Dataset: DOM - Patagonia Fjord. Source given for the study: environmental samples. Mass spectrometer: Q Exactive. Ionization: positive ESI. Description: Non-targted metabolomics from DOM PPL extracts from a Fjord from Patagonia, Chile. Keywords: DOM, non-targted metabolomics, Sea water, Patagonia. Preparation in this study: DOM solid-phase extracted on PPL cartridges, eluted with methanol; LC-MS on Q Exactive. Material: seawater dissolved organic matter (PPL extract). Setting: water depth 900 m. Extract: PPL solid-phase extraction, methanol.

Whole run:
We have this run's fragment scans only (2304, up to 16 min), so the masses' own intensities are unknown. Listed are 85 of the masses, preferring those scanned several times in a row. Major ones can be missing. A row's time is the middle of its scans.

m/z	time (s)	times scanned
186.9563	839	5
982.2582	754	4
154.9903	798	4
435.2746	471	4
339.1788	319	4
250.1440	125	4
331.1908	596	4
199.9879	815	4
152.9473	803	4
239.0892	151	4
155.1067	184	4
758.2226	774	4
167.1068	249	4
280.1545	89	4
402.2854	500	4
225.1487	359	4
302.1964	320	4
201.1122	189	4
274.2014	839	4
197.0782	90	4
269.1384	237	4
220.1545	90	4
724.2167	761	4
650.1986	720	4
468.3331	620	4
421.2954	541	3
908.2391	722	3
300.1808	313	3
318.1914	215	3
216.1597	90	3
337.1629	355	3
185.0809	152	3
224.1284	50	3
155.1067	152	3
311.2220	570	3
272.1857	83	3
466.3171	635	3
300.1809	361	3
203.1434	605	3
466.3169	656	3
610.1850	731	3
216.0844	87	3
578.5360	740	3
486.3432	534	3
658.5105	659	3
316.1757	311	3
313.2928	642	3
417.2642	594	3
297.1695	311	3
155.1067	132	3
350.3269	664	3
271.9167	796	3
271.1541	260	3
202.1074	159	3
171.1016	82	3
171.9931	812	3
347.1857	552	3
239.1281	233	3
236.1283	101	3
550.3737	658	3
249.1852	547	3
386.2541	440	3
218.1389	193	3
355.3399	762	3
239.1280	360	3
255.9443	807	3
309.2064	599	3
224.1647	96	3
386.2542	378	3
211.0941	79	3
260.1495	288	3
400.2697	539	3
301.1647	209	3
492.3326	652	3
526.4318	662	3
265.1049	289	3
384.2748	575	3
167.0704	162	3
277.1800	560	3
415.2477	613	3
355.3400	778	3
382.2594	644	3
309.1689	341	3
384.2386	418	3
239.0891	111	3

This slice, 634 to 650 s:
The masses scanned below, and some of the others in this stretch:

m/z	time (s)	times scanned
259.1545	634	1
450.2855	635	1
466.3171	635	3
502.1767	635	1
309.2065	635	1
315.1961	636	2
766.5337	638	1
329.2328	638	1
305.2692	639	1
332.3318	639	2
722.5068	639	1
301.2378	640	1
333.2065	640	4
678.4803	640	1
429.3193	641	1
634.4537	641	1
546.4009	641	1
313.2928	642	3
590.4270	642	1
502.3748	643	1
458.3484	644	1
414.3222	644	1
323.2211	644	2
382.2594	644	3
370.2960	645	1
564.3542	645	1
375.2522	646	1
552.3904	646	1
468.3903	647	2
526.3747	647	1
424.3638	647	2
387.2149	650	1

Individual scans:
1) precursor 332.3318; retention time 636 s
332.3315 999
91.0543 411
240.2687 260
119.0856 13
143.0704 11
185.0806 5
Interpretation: Benzyl-dimethyl-tetradecylammonium, CCCCCCCCCCCCCC[N+](C)(C)Cc1ccccc1 or a close isomer (C23H42N, [M]+). (p = 0.99). Class: Benzene and substituted derivatives.
Peaks: 91.0543 = C7H7+; 240.2687 = C16H34N+ (loss of C7H8); 332.3315 = C23H42N+ precursor

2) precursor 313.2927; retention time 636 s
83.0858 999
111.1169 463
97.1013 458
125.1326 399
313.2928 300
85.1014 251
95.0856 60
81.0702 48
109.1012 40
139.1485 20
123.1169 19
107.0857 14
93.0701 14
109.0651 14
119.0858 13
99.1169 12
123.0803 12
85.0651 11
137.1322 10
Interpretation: Best ion formula, uncertain: C20H41S+. (p = 0.53).
Peaks: 81.0702 = C6H9+; 83.0858 = C6H11+; 85.1014 = C6H13+; 95.0856 = C7H11+; 97.1013 = C7H13+; 111.1169 = C8H15+; 125.1326 = C9H17+ (loss of C11H24S); 313.2928 = C20H41S+ precursor

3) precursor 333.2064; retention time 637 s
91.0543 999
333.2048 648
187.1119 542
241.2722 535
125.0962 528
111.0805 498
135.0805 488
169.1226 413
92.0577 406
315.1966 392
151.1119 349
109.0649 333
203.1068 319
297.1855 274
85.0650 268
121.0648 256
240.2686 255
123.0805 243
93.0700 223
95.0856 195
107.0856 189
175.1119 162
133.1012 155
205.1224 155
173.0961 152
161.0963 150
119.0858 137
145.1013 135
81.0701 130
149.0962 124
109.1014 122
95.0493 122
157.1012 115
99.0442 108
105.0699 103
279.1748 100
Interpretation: C20H29O4+; most likely C20H28O4 as [M+H]+. No structure assigned. (p = 0.83).
Peaks: 81.0701 = C6H9+; 85.0650 = C5H9O+; 91.0543 = C7H7+; 93.0700 = C7H9+; 95.0493 = C6H7O+; 95.0856 = C7H11+; 99.0442 = C5H7O2+; 105.0699 = C8H9+; 107.0856 = C8H11+; 109.0649 = C7H9O+; 109.1014 = C8H13+; 111.0805 = C7H11O+; 119.0858 = C9H11+; 151.1119 = C10H15O+ (loss of C10H14O3); 157.1012 = C12H13+ (loss of C8H16O4); 161.0963 = C11H13O+ (loss of C9H16O3); 169.1226 = C10H17O2+ (loss of C10H12O2); 173.0961 = C12H13O+ (loss of C8H16O3); 175.1119 = C12H15O+ (loss of C8H14O3); 187.1119 = C13H15O+ (loss of C7H14O3); 203.1068 = C13H15O2+ (loss of C7H14O2); 205.1224 = C13H17O2+ (loss of C7H12O2); 279.1748 = C20H23O+ (loss of 3 H2O); 297.1855 = C20H25O2+ (loss of 2 H2O); 315.1966 = C20H27O3+ (loss of H2O); 333.2048 = C20H29O4+ precursor

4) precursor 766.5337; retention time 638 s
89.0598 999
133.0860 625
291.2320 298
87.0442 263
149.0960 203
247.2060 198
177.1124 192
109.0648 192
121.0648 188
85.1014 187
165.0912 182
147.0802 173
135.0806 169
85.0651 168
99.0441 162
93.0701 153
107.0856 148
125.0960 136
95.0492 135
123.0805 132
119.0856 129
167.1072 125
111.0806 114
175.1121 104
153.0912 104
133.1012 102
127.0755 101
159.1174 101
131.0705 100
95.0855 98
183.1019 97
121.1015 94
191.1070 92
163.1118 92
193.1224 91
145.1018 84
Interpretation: [M+NH4]+ of C39H72O13; a weak lead is CCCCCCCCCc1ccc(OCCOCCOCCOCCOCCOCCOCCOCCOCCOCCOCCOCCO)cc1 or something close to it. (p = 0.52).
Peaks: 85.0651 = C5H9O+; 85.1014 = C6H13+; 87.0442 = C4H7O2+; 89.0598 = C4H9O2+; 93.0701 = C7H9+; 95.0492 = C6H7O+; 95.0855 = C7H11+; 99.0441 = C5H7O2+; 107.0856 = C8H11+; 109.0648 = C7H9O+; 111.0806 = C7H11O+; 119.0856 = C9H11+; 127.0755 = C7H11O2+; 131.0705 = C6H11O3+; 147.0802 = C10H11O+; 153.0912 = C9H13O2+; 159.1174 = C12H15+; 163.1118 = C11H15O+; 165.0912 = C10H13O2+; 167.1072 = C10H15O2+; 175.1121 = C12H15O+; 177.1124 = C8H17O4+; 183.1019 = C10H15O3+; 191.1070 = C12H15O2+; 193.1224 = C12H17O2+; 247.2060 = C17H27O+; 291.2320 = C19H31O2+
Structure candidates for C39H72O13 [M+NH4]+, most likely first: CCCCCCCCCc1ccc(OCCOCCOCCOCCOCCOCCOCCOCCOCCOCCOCCOCCO)cc1, p=0.32; CCCCCCC(C)(C)c1ccc(OCCOCCOCCOCCOCCOCCOCCOCCOCCOCCOCCOCCO)cc1, p=0.04; other, p=0.64

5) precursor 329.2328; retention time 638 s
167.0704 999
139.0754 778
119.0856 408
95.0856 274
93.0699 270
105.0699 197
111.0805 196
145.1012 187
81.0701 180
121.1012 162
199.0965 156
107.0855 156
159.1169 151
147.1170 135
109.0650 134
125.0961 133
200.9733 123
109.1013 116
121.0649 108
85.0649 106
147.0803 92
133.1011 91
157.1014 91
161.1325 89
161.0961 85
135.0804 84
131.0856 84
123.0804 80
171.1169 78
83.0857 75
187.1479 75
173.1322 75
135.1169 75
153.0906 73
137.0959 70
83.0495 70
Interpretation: Best ion formula, uncertain: C18H33O5+. (p = 0.79).
Peaks: 81.0701 = C6H9+; 83.0495 = C5H7O+; 83.0857 = C6H11+; 85.0649 = C5H9O+; 93.0699 = C7H9+; 95.0856 = C7H11+; 105.0699 = C8H9+; 107.0855 = C8H11+; 109.0650 = C7H9O+; 109.1013 = C8H13+; 111.0805 = C7H11O+; 119.0856 = C9H11+; 131.0856 = C10H11+; 135.1169 = C10H15+ (loss of C8H18O5); 137.0959 = C9H13O+ (loss of C9H20O4); 139.0754 = C8H11O2+ (loss of C10H22O3); 147.0803 = C10H11O+; 147.1170 = C11H15+; 153.0906 = C9H13O2+ (loss of C9H20O3); 157.1014 = C12H13+; 159.1169 = C12H15+; 161.0961 = C11H13O+; 161.1325 = C12H17+; 167.0704 = C9H11O3+; 171.1169 = C13H15+; 173.1322 = C13H17+; 199.0965 = C10H15O4+ (loss of C8H18O)

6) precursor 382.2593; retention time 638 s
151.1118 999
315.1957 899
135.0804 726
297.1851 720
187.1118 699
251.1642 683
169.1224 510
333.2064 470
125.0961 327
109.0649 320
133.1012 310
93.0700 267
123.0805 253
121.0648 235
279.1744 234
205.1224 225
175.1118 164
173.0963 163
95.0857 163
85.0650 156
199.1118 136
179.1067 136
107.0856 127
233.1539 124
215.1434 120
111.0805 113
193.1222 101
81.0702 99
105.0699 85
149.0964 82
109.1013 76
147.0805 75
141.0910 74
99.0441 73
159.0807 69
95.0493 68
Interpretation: The ion is C21H36NO5+. (p = 0.99).
Peaks: 81.0702 = C6H9+; 85.0650 = C5H9O+; 93.0700 = C7H9+; 95.0493 = C6H7O+; 95.0857 = C7H11+; 99.0441 = C5H7O2+; 105.0699 = C8H9+; 107.0856 = C8H11+; 109.0649 = C7H9O+; 109.1013 = C8H13+; 111.0805 = C7H11O+; 141.0910 = C8H13O2+; 147.0805 = C10H11O+; 151.1118 = C10H15O+; 159.0807 = C11H11O+; 169.1224 = C10H17O2+; 173.0963 = C12H13O+; 175.1118 = C12H15O+; 179.1067 = C11H15O2+; 187.1118 = C13H15O+; 193.1222 = C12H17O2+ (loss of C9H19NO3); 199.1118 = C14H15O+; 205.1224 = C13H17O2+ (loss of C8H19NO3); 233.1539 = C15H21O2+ (loss of C6H15NO3); 251.1642 = C15H23O3+ (loss of C6H13NO2); 279.1744 = C20H23O+; 297.1851 = C20H25O2+; 315.1957 = C20H27O3+; 333.2064 = C20H29O4+

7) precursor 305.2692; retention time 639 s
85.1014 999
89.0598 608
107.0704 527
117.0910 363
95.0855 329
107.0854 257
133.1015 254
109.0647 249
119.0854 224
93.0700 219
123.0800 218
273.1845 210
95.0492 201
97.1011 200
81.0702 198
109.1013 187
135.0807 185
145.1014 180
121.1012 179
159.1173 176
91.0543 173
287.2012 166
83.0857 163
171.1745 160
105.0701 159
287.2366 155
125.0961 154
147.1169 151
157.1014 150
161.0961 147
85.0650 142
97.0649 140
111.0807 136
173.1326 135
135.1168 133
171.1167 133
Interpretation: C17H37O4+; most likely C17H36O4 as [M+H]+. No structure assigned. (p = 0.89).
Peaks: 81.0702 = C6H9+; 83.0857 = C6H11+; 85.0650 = C5H9O+; 85.1014 = C6H13+; 91.0543 = C7H7+; 93.0700 = C7H9+; 95.0492 = C6H7O+; 95.0855 = C7H11+; 97.0649 = C6H9O+; 97.1011 = C7H13+; 105.0701 = C8H9+; 107.0704 = C4H11O3+ (loss of C13H26O); 107.0854 = C8H11+; 109.0647 = C7H9O+; 109.1013 = C8H13+; 111.0807 = C7H11O+; 117.0910 = C6H13O2+ (loss of C11H24O2); 119.0854 = C9H11+; 135.1168 = C10H15+; 147.1169 = C11H15+; 171.1745 = C11H23O+ (loss of C6H14O3)

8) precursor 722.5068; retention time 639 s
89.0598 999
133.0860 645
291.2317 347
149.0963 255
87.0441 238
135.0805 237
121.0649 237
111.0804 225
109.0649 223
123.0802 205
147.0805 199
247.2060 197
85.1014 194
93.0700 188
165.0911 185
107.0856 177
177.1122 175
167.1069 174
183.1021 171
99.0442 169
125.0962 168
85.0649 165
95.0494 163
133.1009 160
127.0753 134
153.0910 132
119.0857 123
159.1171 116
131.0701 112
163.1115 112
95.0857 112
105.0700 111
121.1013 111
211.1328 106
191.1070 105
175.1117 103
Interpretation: C37H72NO12+; most likely C37H68O12 as [M+NH4]+. No structure assigned. (p = 0.82).
Peaks: 85.0649 = C5H9O+; 85.1014 = C6H13+; 87.0441 = C4H7O2+; 89.0598 = C4H9O2+; 93.0700 = C7H9+; 95.0494 = C6H7O+; 95.0857 = C7H11+; 99.0442 = C5H7O2+; 105.0700 = C8H9+; 107.0856 = C8H11+; 109.0649 = C7H9O+; 111.0804 = C7H11O+; 119.0857 = C9H11+; 127.0753 = C7H11O2+; 131.0701 = C6H11O3+; 147.0805 = C10H11O+; 153.0910 = C9H13O2+; 159.1171 = C12H15+; 163.1115 = C11H15O+; 165.0911 = C10H13O2+; 167.1069 = C10H15O2+; 175.1117 = C12H15O+; 177.1122 = C8H17O4+; 183.1021 = C10H15O3+; 191.1070 = C12H15O2+; 211.1328 = C12H19O3+; 247.2060 = C17H27O+; 291.2317 = C19H31O2+
Structure candidates for C37H68O12 [M+NH4]+, most likely first: CCCCCCCCCc1ccc(OCCOCCOCCOCCOCCOCCOCCOCCOCCOCCOCCO)cc1, p=0.45; other, p=0.55

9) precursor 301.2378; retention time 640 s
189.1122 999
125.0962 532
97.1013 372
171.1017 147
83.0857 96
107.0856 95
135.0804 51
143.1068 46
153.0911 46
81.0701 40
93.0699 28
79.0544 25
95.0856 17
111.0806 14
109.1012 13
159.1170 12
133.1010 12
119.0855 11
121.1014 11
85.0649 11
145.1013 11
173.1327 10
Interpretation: C17H33O4+; most likely C17H32O4 as [M+H]+. No structure assigned. (p = 0.99).
Peaks: 83.0857 = C6H11+; 97.1013 = C7H13+; 107.0856 = C8H11+; 143.1068 = C8H15O2+ (loss of C9H18O2); 153.0911 = C9H13O2+; 171.1017 = C9H15O3+ (loss of C8H18O); 189.1122 = C9H17O4+ (loss of C8H16)
Structure candidates for C17H32O4 [M+H]+, most likely first: Dibutyl nonanedioate, CCCCOC(=O)CCCCCCCC(=O)OCCCC, p=0.09; bis(2-methylpropyl) nonanedioate, CC(C)COC(=O)CCCCCCCC(=O)OCC(C)C, p=0.04; other, p=0.87

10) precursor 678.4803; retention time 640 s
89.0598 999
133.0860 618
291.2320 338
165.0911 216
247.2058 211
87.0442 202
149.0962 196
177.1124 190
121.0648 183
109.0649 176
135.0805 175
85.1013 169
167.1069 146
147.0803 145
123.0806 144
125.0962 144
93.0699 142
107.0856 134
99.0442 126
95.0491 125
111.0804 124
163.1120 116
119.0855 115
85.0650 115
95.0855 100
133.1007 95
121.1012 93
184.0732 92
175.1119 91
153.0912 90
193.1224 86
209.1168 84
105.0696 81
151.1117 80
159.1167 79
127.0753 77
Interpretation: [M+NH4]+ of C35H64O11; a weak lead is CCCCCCCCCc1ccc(OCCOCCOCCOCCOCCOCCOCCOCCOCCOCCO)cc1 or something close to it. (p = 0.51).
Peaks: 85.0650 = C5H9O+; 85.1013 = C6H13+; 87.0442 = C4H7O2+; 89.0598 = C4H9O2+; 93.0699 = C7H9+; 95.0491 = C6H7O+; 95.0855 = C7H11+; 99.0442 = C5H7O2+; 105.0696 = C8H9+; 107.0856 = C8H11+; 109.0649 = C7H9O+; 111.0804 = C7H11O+; 119.0855 = C9H11+; 127.0753 = C7H11O2+; 147.0803 = C10H11O+; 151.1117 = C10H15O+; 153.0912 = C9H13O2+; 159.1167 = C12H15+; 163.1120 = C11H15O+; 165.0911 = C10H13O2+; 167.1069 = C10H15O2+; 175.1119 = C12H15O+; 177.1124 = C8H17O4+; 193.1224 = C12H17O2+; 209.1168 = C12H17O3+; 247.2058 = C17H27O+; 291.2320 = C19H31O2+
Structure candidates for C35H64O11 [M+NH4]+, most likely first: CCCCCCCCCc1ccc(OCCOCCOCCOCCOCCOCCOCCOCCOCCOCCO)cc1, p=0.17; CCCCCCC(C)(C)c1ccc(OCCOCCOCCOCCOCCOCCOCCOCCOCCOCCO)cc1, p=0.14; CC(C)CC(C)CC(C)c1ccc(OCCOCCOCCOCCOCCOCCOCCOCCOCCOCCO)cc1, p=0.06; other, p=0.63

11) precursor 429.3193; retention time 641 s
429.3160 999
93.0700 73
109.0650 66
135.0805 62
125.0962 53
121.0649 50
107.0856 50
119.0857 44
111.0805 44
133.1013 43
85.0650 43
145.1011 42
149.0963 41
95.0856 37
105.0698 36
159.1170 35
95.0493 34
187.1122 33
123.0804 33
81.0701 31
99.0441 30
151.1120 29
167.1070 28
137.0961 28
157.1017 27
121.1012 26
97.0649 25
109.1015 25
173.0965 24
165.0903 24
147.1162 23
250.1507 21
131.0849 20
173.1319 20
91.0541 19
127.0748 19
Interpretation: Low-mass fragments fit 173.1319 C13H17+, 167.1070 C10H15O2+, 159.1170 C12H15+, 157.1017 C12H13+, 151.1120 C10H15O+, 137.0961 C9H13O+, 119.0857 C9H11+, 111.0805 C7H11O+, 109.1015 C8H13+, 109.0650 C7H9O+, 107.0856 C8H11+, 105.0698 C8H9+, 99.0441 C5H7O2+, 97.0649 C6H9O+, 95.0856 C7H11+, 95.0493 C6H7O+, 93.0700 C7H9+, 91.0541 C7H7+, 85.0650 C5H9O+, 81.0701 C6H9+. Commonly read as 91.0541 (benzyl or tropylium), though other structures fit. Tentative formulas, best first: C28H45OS+ 0.13; C22H46NaO6+ 0.08.

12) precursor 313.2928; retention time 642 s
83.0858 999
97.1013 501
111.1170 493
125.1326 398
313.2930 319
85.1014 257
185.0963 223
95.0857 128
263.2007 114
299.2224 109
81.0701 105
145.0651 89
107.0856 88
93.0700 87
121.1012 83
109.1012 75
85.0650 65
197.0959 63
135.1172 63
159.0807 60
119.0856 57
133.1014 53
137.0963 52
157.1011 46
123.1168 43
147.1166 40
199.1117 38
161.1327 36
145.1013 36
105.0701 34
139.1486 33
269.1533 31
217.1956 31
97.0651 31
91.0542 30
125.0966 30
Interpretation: Best ion formula, uncertain: C20H41S+. (p = 0.53).
Peaks: 81.0701 = C6H9+; 83.0858 = C6H11+; 85.1014 = C6H13+; 95.0857 = C7H11+; 97.1013 = C7H13+; 109.1012 = C8H13+; 111.1170 = C8H15+; 123.1168 = C9H15+; 125.1326 = C9H17+ (loss of C11H24S); 313.2930 = C20H41S+ precursor

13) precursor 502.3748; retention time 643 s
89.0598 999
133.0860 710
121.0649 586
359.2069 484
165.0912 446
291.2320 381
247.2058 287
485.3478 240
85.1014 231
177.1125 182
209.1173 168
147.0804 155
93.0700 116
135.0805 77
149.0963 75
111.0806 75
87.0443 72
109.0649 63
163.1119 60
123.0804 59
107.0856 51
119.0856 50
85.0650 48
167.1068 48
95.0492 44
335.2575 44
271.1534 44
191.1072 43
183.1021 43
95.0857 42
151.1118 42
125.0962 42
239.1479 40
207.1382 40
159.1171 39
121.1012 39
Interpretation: C27H52NO7+; most likely C27H48O7 as [M+NH4]+. No structure assigned. (p = 0.99). Class: Benzene and substituted derivatives.
Peaks: 85.0650 = C5H9O+; 85.1014 = C6H13+; 87.0443 = C4H7O2+; 93.0700 = C7H9+; 95.0492 = C6H7O+; 95.0857 = C7H11+; 107.0856 = C8H11+; 109.0649 = C7H9O+; 111.0806 = C7H11O+; 119.0856 = C9H11+; 147.0804 = C10H11O+; 151.1118 = C10H15O+; 163.1119 = C11H15O+; 165.0912 = C10H13O2+; 167.1068 = C10H15O2+; 183.1021 = C10H15O3+; 191.1072 = C12H15O2+; 209.1173 = C12H17O3+; 247.2058 = C17H27O+; 271.1534 = C14H23O5+; 359.2069 = C18H31O7+ (loss of C9H21N); 485.3478 = C27H49O7+ (loss of NH3)
Structure candidates for C27H48O7 [M+NH4]+, most likely first: CCCCCCC(C)(C)c1ccc(OCCOCCOCCOCCOCCOCCO)cc1, p=0.21; CCCCCCCCCc1ccc(OCCOCCOCCOCCOCCOCCO)cc1, p=0.14; other, p=0.65

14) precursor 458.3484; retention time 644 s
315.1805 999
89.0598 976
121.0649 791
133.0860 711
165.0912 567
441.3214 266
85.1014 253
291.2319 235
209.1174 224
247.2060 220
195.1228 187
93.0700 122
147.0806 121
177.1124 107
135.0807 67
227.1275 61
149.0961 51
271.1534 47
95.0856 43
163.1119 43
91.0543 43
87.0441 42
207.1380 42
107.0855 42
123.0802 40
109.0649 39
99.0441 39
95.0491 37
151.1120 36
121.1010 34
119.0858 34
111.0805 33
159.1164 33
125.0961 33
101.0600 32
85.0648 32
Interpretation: C25H48NO6+; most likely C25H44O6 as [M+NH4]+. No structure assigned. (p = 0.99).
Peaks: 85.1014 = C6H13+; 87.0441 = C4H7O2+; 91.0543 = C7H7+; 93.0700 = C7H9+; 95.0856 = C7H11+; 107.0855 = C8H11+; 147.0806 = C10H11O+; 163.1119 = C11H15O+; 165.0912 = C10H13O2+; 195.1228 = C8H19O5+; 207.1380 = C13H19O2+; 209.1174 = C12H17O3+; 227.1275 = C12H19O4+; 247.2060 = C17H27O+; 271.1534 = C14H23O5+ (loss of C11H25NO); 315.1805 = C16H27O6+ (loss of C9H21N); 441.3214 = C25H45O6+ (loss of NH3)
Structure candidates for C25H44O6 [M+NH4]+, most likely first: CCCCCCC(C)(C)c1ccc(OCCOCCOCCOCCOCCO)cc1, p=0.28; CCCCCCCCCc1ccc(OCCOCCOCCOCCOCCO)cc1, p=0.14; other, p=0.58

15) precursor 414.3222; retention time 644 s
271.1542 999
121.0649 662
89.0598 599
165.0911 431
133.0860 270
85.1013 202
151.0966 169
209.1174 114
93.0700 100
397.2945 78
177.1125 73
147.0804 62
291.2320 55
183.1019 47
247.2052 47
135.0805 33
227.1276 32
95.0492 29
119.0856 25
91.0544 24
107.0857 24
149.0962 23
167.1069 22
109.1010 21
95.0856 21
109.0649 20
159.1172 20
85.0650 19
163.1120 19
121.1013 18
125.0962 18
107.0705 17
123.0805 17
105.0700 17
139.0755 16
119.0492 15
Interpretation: C23H44NO5+; most likely C23H40O5 as [M+NH4]+. No structure assigned. (p = 0.99).
Peaks: 85.1013 = C6H13+; 93.0700 = C7H9+; 147.0804 = C10H11O+; 151.0966 = C6H15O4+; 165.0911 = C10H13O2+; 183.1019 = C10H15O3+; 209.1174 = C12H17O3+; 271.1542 = C14H23O5+ (loss of C9H21N); 397.2945 = C23H41O5+ (loss of NH3)

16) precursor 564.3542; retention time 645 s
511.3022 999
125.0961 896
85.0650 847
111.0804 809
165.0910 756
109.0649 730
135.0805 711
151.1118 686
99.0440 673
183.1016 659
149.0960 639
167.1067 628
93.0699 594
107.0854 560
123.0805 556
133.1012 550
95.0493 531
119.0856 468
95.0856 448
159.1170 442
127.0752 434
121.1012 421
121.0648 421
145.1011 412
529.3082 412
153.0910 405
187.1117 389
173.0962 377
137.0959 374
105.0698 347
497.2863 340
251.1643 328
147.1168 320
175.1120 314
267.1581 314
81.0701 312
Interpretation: C31H50NO8+; most likely C31H46O8 as [M+NH4]+. No structure assigned. (p = 0.99).
Peaks: 81.0701 = C6H9+; 85.0650 = C5H9O+; 93.0699 = C7H9+; 95.0493 = C6H7O+; 95.0856 = C7H11+; 99.0440 = C5H7O2+; 105.0698 = C8H9+; 107.0854 = C8H11+; 109.0649 = C7H9O+; 111.0804 = C7H11O+; 119.0856 = C9H11+; 127.0752 = C7H11O2+; 137.0959 = C9H13O+; 147.1168 = C11H15+; 151.1118 = C10H15O+; 153.0910 = C9H13O2+; 159.1170 = C12H15+; 165.0910 = C10H13O2+; 167.1067 = C10H15O2+; 173.0962 = C12H13O+; 175.1120 = C12H15O+; 183.1016 = C10H15O3+; 187.1117 = C13H15O+; 251.1643 = C15H23O3+; 267.1581 = C15H23O4+

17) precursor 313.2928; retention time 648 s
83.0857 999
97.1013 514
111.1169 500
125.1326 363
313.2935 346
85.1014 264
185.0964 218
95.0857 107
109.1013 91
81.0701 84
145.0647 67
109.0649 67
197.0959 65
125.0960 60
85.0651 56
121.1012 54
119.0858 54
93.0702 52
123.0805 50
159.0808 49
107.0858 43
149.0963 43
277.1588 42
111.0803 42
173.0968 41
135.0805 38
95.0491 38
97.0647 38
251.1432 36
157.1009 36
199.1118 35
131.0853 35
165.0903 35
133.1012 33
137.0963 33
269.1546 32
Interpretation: Best ion formula, uncertain: C20H41S+. (p = 0.53).
Peaks: 81.0701 = C6H9+; 83.0857 = C6H11+; 85.1014 = C6H13+; 95.0857 = C7H11+; 97.1013 = C7H13+; 109.1013 = C8H13+; 111.1169 = C8H15+; 125.1326 = C9H17+ (loss of C11H24S); 313.2935 = C20H41S+ precursor

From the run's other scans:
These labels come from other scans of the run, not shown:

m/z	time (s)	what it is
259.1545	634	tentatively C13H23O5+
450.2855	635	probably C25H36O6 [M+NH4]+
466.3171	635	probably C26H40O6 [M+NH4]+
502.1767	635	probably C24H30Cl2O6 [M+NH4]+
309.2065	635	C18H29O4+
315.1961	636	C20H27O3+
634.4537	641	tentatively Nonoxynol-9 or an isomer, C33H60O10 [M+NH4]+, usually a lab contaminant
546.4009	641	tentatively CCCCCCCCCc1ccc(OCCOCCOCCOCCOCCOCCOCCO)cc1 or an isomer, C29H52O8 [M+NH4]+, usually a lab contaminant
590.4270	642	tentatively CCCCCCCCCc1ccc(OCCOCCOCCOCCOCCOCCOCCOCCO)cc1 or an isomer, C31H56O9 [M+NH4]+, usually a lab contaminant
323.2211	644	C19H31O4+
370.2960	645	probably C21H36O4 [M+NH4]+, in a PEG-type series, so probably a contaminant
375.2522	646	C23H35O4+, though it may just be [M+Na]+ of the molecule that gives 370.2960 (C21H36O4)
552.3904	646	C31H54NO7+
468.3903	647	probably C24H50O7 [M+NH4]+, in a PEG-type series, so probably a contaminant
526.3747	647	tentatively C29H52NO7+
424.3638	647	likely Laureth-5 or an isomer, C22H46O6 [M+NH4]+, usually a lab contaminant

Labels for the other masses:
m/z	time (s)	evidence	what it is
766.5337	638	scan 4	tentatively CCCCCCCCCc1ccc(OCCOCCOCCOCCOCCOCCOCCOCCOCCOCCOCCOCCO)cc1 or an isomer, C39H72O13 [M+NH4]+, usually a lab contaminant
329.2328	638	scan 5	tentatively C18H33O5+
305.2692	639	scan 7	probably C17H36O4 [M+H]+
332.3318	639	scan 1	Benzyl-dimethyl-tetradecylammonium or an isomer, C23H42N [M]+, usually a lab contaminant
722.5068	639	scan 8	probably C37H68O12 [M+NH4]+, in a PEG-type series, so probably a contaminant
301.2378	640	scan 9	probably C17H32O4 [M+H]+
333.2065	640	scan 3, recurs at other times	probably C20H28O4 [M+H]+ (perhaps background, or a peak's tail)
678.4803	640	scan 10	tentatively CCCCCCCCCc1ccc(OCCOCCOCCOCCOCCOCCOCCOCCOCCOCCO)cc1 or an isomer, C35H64O11 [M+NH4]+, usually a lab contaminant
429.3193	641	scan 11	unassigned
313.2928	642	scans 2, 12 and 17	tentatively C20H41S+
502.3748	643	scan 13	probably C27H48O7 [M+NH4]+, in a PEG-type series, so probably a contaminant
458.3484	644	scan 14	probably C25H44O6 [M+NH4]+, in a PEG-type series, so probably a contaminant
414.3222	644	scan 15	probably C23H40O5 [M+NH4]+, in a PEG-type series, so probably a contaminant
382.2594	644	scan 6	C21H36NO5+
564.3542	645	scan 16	probably C31H46O8 [M+NH4]+
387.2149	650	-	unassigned